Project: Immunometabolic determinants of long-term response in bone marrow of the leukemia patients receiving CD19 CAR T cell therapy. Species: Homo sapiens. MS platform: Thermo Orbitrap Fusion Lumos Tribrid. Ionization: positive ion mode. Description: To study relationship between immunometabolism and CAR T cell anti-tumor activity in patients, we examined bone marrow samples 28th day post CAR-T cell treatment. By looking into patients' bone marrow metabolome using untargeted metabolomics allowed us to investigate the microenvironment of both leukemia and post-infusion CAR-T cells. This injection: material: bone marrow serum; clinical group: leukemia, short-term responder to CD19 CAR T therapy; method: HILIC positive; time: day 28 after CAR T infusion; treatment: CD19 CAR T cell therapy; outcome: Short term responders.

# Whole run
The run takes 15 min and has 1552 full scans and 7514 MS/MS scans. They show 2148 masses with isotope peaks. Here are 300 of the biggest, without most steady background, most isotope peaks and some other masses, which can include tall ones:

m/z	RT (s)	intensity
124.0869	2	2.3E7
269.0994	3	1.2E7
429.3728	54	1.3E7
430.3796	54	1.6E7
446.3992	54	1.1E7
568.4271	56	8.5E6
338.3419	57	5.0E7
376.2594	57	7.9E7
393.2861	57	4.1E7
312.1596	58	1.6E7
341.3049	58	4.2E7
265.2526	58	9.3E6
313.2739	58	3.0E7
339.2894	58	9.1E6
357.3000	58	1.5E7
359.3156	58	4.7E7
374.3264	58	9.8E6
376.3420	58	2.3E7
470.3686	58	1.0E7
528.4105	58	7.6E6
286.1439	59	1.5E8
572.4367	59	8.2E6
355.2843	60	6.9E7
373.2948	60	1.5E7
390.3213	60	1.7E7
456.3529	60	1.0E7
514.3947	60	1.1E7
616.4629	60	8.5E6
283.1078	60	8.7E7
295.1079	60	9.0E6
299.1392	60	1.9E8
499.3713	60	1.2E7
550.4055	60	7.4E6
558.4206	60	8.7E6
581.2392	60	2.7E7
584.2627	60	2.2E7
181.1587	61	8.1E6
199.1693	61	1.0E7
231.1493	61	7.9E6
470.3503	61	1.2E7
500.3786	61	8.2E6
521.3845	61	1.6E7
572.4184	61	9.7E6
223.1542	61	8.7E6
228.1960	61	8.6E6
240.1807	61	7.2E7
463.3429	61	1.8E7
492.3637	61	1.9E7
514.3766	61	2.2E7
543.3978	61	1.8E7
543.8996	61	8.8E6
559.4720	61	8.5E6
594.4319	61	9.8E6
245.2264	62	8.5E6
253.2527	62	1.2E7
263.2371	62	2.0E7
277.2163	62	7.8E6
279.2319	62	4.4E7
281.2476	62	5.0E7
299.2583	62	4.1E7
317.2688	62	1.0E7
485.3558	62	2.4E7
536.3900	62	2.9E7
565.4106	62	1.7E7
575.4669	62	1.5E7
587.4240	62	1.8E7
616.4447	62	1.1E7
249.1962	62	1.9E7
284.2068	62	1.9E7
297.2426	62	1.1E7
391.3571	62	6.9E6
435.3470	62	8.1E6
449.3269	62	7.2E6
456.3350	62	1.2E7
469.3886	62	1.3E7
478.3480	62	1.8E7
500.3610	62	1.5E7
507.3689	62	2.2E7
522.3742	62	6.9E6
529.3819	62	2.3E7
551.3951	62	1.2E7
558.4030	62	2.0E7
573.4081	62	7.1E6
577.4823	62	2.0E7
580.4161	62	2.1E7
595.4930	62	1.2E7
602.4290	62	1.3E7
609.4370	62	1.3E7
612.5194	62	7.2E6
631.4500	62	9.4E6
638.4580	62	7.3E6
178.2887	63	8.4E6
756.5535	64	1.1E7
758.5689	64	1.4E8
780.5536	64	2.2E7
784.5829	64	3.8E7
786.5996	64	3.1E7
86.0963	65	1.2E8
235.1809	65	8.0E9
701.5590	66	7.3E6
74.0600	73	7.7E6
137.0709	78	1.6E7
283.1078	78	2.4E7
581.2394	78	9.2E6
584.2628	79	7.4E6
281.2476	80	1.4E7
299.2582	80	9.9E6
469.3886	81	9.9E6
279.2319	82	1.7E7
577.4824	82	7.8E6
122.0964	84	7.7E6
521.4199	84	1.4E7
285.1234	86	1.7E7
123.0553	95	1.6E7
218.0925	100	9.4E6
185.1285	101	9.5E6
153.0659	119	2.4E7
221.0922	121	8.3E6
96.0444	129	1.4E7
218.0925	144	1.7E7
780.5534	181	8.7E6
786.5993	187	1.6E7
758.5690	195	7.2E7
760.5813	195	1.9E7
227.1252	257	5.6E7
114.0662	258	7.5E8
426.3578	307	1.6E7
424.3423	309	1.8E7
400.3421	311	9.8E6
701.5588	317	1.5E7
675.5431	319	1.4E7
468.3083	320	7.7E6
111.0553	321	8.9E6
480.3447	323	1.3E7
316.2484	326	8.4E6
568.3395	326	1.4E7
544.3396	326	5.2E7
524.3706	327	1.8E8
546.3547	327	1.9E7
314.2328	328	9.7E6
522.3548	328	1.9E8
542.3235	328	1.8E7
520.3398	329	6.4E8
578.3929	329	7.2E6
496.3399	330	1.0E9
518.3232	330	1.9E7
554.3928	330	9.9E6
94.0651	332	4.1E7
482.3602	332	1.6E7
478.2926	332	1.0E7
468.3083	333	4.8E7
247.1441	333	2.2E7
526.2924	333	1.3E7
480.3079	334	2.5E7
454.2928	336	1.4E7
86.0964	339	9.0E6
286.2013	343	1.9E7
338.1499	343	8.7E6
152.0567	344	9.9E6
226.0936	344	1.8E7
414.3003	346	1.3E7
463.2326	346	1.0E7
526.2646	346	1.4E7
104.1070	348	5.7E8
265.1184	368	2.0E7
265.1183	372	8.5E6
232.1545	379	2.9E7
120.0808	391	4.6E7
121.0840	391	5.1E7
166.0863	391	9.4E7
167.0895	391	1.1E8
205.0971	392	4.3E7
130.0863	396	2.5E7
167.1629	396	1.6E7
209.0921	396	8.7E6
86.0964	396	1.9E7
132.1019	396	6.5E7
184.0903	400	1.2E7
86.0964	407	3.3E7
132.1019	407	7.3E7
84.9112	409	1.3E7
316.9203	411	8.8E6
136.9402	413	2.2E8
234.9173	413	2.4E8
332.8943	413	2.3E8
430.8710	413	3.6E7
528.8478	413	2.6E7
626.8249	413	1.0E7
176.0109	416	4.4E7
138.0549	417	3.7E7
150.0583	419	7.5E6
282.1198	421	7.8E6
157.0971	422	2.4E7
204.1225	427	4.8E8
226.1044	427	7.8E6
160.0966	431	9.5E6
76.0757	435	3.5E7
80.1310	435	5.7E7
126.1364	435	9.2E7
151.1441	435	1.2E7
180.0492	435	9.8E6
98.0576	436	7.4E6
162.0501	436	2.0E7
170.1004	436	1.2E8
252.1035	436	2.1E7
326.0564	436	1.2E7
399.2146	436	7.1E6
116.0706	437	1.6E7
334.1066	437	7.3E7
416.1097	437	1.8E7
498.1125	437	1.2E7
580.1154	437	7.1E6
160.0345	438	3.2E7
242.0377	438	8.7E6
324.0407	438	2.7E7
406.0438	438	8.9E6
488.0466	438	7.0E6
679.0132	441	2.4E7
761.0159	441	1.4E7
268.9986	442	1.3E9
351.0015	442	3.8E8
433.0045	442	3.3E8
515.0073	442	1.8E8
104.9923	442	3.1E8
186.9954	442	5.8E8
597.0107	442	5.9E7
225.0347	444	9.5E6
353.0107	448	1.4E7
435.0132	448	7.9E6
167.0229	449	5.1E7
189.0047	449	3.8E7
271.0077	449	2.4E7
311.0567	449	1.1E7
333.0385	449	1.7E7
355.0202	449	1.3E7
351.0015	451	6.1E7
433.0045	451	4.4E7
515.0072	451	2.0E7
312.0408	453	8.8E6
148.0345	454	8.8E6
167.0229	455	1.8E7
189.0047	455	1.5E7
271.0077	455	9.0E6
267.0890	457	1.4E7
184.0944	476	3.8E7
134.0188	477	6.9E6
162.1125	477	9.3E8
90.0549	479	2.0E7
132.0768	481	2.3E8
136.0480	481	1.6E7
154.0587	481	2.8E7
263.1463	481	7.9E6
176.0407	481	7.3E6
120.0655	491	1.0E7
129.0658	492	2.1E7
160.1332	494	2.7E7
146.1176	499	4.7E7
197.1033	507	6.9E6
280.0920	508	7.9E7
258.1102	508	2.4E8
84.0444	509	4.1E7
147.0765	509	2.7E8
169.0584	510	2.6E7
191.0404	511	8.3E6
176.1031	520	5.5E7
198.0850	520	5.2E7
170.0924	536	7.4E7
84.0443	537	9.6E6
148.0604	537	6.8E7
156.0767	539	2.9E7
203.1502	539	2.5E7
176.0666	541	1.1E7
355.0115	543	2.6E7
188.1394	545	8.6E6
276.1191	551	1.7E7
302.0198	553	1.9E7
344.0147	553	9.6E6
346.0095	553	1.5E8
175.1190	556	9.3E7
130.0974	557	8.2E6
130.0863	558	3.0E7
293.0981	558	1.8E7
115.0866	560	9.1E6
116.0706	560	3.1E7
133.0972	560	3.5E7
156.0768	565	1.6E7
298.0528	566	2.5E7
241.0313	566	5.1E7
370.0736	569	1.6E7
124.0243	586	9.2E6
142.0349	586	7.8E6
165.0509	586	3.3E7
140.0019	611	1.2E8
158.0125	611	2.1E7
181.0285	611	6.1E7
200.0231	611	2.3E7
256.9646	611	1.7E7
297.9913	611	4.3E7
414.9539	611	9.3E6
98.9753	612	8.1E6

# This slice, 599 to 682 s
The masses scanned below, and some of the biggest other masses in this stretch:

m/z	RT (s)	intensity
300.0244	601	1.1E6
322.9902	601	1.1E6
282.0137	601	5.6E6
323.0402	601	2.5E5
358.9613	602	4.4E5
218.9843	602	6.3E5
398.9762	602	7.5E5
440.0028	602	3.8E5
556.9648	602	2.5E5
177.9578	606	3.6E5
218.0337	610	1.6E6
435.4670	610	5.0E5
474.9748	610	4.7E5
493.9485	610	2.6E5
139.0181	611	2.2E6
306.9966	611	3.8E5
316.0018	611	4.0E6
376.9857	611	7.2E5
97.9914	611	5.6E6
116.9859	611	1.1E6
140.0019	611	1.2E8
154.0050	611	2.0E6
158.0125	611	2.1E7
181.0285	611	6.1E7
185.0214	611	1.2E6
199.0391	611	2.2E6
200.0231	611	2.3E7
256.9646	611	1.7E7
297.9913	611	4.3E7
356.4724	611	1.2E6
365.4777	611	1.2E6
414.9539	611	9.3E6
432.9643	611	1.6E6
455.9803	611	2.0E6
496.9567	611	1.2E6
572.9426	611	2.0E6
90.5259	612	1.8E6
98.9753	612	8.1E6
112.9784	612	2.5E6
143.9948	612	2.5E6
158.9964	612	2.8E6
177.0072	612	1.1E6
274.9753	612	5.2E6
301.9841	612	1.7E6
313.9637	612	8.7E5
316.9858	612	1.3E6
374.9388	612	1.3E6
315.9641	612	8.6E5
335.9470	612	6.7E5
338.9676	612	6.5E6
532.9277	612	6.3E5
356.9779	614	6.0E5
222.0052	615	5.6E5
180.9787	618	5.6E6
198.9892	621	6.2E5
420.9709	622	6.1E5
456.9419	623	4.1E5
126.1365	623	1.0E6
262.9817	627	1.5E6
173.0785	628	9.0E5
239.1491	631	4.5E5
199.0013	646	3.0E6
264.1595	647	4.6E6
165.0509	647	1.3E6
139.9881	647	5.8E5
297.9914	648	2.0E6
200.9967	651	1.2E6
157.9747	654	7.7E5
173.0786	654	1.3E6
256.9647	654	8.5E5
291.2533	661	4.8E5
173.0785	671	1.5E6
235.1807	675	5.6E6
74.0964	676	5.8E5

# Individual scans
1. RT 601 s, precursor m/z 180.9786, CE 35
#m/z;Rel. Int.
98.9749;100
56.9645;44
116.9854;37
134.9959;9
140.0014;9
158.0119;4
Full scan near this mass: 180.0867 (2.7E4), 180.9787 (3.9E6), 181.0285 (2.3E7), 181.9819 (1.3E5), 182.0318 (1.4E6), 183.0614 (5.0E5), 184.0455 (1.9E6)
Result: Reads as inorganic or metal-containing ion. The spectrum may be mixed.

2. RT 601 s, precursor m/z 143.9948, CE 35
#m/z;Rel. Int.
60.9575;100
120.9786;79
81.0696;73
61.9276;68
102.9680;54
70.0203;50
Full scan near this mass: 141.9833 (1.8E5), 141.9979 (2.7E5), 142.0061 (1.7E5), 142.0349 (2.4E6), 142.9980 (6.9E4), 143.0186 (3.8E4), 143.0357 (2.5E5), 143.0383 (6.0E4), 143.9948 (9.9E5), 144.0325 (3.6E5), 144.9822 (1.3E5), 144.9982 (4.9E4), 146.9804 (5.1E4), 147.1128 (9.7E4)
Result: Reads as inorganic or metal-containing ion.

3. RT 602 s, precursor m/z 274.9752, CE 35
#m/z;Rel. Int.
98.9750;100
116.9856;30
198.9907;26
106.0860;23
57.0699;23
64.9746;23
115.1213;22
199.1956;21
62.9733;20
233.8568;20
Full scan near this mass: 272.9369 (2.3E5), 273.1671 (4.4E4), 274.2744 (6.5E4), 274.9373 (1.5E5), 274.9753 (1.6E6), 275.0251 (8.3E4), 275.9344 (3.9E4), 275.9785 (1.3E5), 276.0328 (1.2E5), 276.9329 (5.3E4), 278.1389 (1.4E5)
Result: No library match. No confident formula. Low-mass fragments fit 57.0699 C4H9+.

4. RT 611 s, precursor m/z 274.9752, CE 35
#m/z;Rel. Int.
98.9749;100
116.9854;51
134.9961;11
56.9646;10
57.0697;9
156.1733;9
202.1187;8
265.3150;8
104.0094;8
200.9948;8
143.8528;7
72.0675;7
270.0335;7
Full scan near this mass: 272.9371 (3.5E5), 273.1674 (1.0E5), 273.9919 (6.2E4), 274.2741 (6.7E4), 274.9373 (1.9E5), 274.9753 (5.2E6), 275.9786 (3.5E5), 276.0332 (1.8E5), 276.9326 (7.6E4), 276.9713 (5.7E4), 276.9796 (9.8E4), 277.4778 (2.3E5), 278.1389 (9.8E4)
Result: Reads as inorganic or metal-containing ion.

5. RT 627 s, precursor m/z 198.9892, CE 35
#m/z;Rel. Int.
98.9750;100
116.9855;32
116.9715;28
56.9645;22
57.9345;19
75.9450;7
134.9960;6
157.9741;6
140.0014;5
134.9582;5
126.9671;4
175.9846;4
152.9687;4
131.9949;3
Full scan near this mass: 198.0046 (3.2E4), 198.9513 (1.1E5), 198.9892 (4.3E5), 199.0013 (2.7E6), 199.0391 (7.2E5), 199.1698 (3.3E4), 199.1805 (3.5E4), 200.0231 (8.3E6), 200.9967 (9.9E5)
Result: Reads as inorganic or metal-containing ion. The spectrum may be mixed.

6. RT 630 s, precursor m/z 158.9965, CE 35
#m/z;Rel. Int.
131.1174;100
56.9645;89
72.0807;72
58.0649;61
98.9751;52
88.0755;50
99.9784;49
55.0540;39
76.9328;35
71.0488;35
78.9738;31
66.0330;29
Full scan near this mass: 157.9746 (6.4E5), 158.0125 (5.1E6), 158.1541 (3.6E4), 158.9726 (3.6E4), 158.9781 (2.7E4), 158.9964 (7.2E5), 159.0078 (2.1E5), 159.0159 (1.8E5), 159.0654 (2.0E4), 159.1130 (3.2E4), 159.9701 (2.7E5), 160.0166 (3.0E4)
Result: Reads as inorganic or metal-containing ion. This scan alone may not settle the call.

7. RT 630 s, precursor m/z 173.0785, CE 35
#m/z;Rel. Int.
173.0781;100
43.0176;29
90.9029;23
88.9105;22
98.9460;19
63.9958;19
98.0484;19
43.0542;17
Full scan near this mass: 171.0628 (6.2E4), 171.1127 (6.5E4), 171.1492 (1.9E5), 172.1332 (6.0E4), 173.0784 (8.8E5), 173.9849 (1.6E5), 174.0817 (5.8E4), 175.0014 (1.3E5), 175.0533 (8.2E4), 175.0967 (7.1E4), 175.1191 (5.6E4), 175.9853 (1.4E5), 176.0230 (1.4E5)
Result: Best ion formula, uncertain: C6H14NaO4+. This scan alone may not settle the call.

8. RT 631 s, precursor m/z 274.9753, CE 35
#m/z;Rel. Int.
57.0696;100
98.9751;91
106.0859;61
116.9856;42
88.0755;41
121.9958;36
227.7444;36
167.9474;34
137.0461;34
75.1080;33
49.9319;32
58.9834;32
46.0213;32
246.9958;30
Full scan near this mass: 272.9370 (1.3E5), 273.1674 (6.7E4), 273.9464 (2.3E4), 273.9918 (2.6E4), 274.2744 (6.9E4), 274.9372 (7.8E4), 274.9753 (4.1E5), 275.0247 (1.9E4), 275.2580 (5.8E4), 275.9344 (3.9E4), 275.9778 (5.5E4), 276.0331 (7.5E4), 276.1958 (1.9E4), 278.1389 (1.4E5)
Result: Reads as inorganic or metal-containing ion. This scan alone may not settle the call.

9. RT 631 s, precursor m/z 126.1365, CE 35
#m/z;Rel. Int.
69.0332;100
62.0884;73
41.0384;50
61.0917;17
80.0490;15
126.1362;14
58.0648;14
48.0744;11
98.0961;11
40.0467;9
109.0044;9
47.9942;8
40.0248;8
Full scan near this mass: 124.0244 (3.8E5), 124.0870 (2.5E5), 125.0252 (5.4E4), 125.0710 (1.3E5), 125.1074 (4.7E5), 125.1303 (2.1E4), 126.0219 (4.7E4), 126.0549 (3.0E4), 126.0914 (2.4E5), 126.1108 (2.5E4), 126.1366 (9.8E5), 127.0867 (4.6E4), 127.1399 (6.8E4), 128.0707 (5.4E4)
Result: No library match. No confident formula.

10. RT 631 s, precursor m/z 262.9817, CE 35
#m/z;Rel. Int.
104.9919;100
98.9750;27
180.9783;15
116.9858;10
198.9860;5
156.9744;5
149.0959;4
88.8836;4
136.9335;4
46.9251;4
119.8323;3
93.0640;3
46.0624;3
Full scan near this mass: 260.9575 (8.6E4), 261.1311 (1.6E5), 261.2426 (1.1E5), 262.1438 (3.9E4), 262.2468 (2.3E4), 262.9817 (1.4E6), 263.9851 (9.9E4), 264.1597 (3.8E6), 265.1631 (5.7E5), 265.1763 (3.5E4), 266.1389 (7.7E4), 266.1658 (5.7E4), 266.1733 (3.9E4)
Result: Reads as inorganic or metal-containing ion. This scan alone may not settle the call.

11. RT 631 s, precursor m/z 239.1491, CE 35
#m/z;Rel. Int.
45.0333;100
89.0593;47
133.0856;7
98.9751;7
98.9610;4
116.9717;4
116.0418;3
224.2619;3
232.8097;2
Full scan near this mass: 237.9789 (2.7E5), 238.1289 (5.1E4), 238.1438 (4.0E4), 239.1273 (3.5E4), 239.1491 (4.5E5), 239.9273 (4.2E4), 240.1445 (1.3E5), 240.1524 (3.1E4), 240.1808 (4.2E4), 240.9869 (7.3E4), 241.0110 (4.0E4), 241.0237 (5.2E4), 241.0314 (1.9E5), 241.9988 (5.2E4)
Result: Likely pentaethylene glycol, OCCOCCOCCOCCOCCO or a close isomer (C10H22O6, [M+H]+). Likely class: Organooxygen compounds.
Chance of each structure for C10H22O6 [M+H]+:
  pentaethylene glycol, OCCOCCOCCOCCOCCO: 0.49
  not listed: 0.51
Peak formulas, by exact mass:
  133.0856 C6H13O3+
  89.0593 C4H9O2+
  45.0333 C2H5O+

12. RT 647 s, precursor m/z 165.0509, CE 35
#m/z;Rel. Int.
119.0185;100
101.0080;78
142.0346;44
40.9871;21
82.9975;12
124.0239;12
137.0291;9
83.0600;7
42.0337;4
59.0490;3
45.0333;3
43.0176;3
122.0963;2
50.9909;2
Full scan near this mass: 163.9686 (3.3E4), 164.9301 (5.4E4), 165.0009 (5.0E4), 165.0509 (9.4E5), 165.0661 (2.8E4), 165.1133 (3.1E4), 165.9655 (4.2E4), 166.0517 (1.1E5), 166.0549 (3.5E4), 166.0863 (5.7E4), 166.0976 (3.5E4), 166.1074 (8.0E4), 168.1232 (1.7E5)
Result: Reads as magnesium adduct ion (MgC6H9N2O2+).

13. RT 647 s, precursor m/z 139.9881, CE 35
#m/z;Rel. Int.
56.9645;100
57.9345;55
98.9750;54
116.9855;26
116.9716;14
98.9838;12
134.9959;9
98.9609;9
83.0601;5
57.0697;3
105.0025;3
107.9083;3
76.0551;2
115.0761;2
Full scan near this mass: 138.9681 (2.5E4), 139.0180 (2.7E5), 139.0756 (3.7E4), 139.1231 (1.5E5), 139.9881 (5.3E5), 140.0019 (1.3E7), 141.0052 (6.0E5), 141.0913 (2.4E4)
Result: Reads as inorganic or metal-containing ion. The spectrum may be mixed.

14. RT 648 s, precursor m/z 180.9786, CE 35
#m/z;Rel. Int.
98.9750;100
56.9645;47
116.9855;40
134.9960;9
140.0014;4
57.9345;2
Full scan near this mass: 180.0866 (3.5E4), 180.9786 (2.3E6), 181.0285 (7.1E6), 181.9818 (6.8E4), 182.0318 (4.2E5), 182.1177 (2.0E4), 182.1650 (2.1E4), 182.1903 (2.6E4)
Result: Reads as inorganic or metal-containing ion. The spectrum may be mixed.

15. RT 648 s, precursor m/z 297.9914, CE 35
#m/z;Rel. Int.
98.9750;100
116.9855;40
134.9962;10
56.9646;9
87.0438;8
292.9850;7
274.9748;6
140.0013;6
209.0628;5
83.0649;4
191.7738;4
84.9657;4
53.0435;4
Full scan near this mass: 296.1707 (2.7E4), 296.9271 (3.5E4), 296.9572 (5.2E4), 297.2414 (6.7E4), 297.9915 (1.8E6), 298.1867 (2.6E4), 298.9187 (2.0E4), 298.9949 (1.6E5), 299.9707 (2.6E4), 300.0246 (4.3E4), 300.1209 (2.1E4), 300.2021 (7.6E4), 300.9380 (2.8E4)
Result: Reads as inorganic or metal-containing ion.

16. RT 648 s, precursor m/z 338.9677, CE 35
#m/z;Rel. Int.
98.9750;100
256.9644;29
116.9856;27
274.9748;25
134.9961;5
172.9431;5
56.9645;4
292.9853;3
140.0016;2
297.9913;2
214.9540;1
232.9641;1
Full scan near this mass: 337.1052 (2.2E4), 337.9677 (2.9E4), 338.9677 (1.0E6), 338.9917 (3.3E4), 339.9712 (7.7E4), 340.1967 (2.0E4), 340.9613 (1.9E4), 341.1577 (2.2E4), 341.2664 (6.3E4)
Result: Reads as inorganic or metal-containing ion.

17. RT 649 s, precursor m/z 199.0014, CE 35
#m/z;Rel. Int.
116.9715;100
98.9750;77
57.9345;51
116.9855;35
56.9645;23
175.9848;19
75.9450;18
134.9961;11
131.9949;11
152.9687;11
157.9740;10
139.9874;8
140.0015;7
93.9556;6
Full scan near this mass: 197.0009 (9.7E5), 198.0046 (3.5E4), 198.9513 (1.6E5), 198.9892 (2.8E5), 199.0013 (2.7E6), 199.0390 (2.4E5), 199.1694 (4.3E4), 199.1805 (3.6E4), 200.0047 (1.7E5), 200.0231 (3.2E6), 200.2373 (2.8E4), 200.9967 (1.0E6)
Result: Reads as inorganic or metal-containing ion.

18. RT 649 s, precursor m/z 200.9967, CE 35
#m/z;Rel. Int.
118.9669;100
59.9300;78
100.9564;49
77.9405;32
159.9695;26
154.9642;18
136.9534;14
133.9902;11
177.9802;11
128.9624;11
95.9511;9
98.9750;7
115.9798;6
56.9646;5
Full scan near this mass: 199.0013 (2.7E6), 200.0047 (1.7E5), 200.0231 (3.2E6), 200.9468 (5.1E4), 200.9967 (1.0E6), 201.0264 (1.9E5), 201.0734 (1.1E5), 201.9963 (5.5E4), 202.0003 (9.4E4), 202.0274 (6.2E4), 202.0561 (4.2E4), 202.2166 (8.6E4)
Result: Reads as inorganic or metal-containing ion.

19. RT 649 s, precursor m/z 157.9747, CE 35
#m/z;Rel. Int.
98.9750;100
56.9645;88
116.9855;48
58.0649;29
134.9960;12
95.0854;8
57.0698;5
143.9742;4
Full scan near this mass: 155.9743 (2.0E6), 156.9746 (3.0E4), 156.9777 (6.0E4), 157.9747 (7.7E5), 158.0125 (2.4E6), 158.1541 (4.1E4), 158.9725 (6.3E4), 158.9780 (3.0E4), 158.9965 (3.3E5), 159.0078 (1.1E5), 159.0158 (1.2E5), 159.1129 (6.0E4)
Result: Reads as inorganic or metal-containing ion. The spectrum may be mixed.

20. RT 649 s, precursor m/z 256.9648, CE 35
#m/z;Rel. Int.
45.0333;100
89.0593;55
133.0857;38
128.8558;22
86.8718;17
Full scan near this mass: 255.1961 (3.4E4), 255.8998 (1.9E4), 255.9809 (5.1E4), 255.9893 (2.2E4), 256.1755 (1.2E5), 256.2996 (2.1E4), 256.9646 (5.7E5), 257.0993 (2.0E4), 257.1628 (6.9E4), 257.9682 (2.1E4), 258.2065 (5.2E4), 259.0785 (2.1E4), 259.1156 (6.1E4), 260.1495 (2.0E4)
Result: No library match. No confident formula. Low-mass fragments fit 45.0333 C2H5O+.

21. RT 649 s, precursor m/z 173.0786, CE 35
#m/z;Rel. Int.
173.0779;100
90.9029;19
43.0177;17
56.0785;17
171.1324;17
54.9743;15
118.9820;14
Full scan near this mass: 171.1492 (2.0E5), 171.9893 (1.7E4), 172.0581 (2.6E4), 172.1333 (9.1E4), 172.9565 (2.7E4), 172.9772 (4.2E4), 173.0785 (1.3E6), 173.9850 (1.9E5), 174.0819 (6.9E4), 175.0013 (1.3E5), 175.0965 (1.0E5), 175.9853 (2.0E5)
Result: Best ion formula, uncertain: C6H14NaO4+. This scan alone may not settle the call.

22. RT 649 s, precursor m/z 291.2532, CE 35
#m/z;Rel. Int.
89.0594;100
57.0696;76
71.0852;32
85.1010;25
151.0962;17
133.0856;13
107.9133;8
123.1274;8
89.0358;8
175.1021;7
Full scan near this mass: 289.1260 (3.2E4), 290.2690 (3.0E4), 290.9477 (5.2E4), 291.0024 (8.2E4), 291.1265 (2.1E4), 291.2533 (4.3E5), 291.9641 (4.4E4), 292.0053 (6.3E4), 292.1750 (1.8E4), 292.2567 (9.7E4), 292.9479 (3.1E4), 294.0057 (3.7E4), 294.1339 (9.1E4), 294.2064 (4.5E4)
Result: Likely 2-[2-(2-decoxyethoxy)ethoxy]ethanol, CCCCCCCCCCOCCOCCOCCO or a close isomer (C16H34O4, [M+H]+). Likely class: Organooxygen compounds.
Peak formulas, by exact mass:
  151.0962 C6H15O4+
  85.1010 C6H13+
  71.0852 C5H11+
  57.0696 C4H9+

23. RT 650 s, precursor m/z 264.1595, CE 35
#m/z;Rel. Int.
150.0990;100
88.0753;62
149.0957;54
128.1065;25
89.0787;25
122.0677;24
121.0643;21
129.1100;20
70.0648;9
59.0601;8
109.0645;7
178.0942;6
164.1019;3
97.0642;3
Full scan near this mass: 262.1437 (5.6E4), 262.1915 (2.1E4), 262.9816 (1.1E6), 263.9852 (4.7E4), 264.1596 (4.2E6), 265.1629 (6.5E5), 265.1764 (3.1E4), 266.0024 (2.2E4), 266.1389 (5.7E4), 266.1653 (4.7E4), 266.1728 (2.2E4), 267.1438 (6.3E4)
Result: Likely formula C15H21NO3 ([M+H]+, ion C15H22NO3+). Some main peaks are unassigned, so the spectrum may be mixed.

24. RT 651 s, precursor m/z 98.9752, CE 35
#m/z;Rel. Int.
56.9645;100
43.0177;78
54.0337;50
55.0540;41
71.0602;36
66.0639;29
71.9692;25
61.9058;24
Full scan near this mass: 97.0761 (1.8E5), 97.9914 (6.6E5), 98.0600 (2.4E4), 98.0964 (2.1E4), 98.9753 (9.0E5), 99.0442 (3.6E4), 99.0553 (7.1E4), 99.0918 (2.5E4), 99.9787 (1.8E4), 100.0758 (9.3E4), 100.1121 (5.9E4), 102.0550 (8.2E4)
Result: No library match. No confident formula. Precursor loses C2H2O to 56.9645.

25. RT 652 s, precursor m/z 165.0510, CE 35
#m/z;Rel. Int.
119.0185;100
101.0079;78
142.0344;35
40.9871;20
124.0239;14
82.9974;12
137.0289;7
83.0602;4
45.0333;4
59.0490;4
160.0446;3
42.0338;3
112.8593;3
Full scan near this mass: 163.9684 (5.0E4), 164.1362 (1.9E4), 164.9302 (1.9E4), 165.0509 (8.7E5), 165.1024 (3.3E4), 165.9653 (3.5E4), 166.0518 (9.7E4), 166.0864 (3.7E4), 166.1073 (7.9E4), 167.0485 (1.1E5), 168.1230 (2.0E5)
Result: Reads as magnesium adduct ion (MgC6H9N2O2+).

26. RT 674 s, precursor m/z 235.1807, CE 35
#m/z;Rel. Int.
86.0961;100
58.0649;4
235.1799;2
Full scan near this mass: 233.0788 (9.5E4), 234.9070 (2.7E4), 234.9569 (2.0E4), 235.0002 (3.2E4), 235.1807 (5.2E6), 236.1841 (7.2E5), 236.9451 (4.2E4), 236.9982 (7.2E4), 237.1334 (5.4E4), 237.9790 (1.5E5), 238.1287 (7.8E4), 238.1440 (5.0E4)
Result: Likely formula C14H22N2O ([M+H]+, ion C14H23N2O+).
Peak formulas, by exact mass:
  235.1799 precursor
  86.0961 C5H12N+
  58.0649 C3H8N+

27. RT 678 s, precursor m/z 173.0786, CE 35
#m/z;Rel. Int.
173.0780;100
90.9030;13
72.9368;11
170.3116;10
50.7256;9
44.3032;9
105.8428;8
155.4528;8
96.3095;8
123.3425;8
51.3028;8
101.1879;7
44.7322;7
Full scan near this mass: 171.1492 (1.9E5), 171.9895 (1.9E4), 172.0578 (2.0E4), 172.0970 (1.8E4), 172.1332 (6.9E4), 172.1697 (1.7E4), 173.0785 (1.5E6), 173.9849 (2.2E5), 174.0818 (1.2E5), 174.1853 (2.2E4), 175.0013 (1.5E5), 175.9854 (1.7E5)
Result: Best ion formula, uncertain: C6H14NaO4+. This scan alone may not settle the call.

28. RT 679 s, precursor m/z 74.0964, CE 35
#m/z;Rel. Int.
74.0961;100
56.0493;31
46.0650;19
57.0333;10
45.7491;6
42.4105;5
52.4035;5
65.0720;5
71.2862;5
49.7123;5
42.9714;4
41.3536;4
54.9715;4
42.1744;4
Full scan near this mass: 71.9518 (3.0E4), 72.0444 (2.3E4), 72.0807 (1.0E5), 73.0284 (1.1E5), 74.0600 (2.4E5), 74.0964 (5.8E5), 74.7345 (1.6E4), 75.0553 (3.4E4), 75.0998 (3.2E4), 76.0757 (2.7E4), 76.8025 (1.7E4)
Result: The ion is C4H12N+.

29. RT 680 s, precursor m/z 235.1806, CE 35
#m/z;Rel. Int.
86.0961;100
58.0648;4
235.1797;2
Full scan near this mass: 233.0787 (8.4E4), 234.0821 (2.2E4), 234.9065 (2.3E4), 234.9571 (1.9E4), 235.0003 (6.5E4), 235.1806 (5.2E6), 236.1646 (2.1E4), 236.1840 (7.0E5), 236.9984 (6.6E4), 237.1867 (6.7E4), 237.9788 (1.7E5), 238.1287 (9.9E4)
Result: Likely formula C14H22N2O ([M+H]+, ion C14H23N2O+).
Peak formulas, by exact mass:
  235.1797 precursor
  86.0961 C5H12N+
  58.0648 C3H8N+

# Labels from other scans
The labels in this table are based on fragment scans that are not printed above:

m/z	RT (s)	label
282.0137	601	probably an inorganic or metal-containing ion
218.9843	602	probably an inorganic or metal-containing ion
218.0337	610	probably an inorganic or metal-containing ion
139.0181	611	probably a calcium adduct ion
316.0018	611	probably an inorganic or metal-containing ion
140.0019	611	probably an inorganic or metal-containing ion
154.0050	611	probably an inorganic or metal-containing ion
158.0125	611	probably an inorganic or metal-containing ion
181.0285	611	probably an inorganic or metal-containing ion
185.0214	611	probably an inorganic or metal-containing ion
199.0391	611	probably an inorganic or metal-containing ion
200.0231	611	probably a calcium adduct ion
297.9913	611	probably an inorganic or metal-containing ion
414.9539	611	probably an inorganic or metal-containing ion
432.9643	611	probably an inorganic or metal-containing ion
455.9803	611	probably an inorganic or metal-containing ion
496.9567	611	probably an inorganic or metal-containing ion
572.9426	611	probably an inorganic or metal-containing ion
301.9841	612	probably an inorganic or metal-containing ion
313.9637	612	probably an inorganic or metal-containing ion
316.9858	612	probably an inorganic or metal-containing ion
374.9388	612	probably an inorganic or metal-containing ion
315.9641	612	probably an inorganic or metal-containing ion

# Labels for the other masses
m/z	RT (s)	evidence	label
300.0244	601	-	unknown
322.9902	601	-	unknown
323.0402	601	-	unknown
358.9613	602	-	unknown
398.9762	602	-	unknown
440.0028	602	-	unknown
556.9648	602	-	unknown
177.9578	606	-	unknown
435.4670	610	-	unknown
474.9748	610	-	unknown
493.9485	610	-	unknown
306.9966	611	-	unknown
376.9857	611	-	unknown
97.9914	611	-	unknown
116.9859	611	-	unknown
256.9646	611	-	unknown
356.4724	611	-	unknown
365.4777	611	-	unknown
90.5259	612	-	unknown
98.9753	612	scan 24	unknown
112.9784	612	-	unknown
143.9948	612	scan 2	probably an inorganic or metal-containing ion
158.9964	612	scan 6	probably an inorganic or metal-containing ion
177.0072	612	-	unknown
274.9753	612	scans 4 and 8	probably an inorganic or metal-containing ion
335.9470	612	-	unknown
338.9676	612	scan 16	probably an inorganic or metal-containing ion
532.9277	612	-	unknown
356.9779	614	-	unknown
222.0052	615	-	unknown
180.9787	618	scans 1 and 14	probably an inorganic or metal-containing ion
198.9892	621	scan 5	probably an inorganic or metal-containing ion
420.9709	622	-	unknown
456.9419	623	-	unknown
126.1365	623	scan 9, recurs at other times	unknown (perhaps background, or a peak's tail)
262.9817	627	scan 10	probably an inorganic or metal-containing ion
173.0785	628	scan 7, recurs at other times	tentatively C6H14NaO4+ (perhaps background, or a peak's tail)
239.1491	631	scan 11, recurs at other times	likely pentaethylene glycol or an isomer, C10H22O6 [M+H]+, usually a lab contaminant (perhaps background, or a peak's tail)
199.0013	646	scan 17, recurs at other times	probably an inorganic or metal-containing ion (perhaps background, or a peak's tail)
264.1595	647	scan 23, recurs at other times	probably C15H21NO3 [M+H]+ (the spectrum may be mixed) (perhaps background, or a peak's tail)
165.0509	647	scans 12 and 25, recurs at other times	probably a magnesium adduct ion (perhaps background, or a peak's tail)
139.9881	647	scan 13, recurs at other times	probably an inorganic or metal-containing ion (perhaps background, or a peak's tail)
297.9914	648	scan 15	probably an inorganic or metal-containing ion
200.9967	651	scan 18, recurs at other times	probably an inorganic or metal-containing ion (perhaps background, or a peak's tail)
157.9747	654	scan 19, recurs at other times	probably an inorganic or metal-containing ion (perhaps background, or a peak's tail)
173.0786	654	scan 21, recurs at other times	tentatively C6H14NaO4+ (perhaps background, or a peak's tail)
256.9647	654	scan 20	unknown
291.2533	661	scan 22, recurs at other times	likely 2-[2-(2-decoxyethoxy)ethoxy]ethanol or an isomer, C16H34O4 [M+H]+, usually a lab contaminant (perhaps background, or a peak's tail)
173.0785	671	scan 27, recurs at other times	tentatively C6H14NaO4+ (perhaps background, or a peak's tail)
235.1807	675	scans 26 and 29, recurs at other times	probably C14H22N2O [M+H]+ (perhaps background, or a peak's tail)
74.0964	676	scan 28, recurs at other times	probably C4H12N+ (perhaps background, or a peak's tail)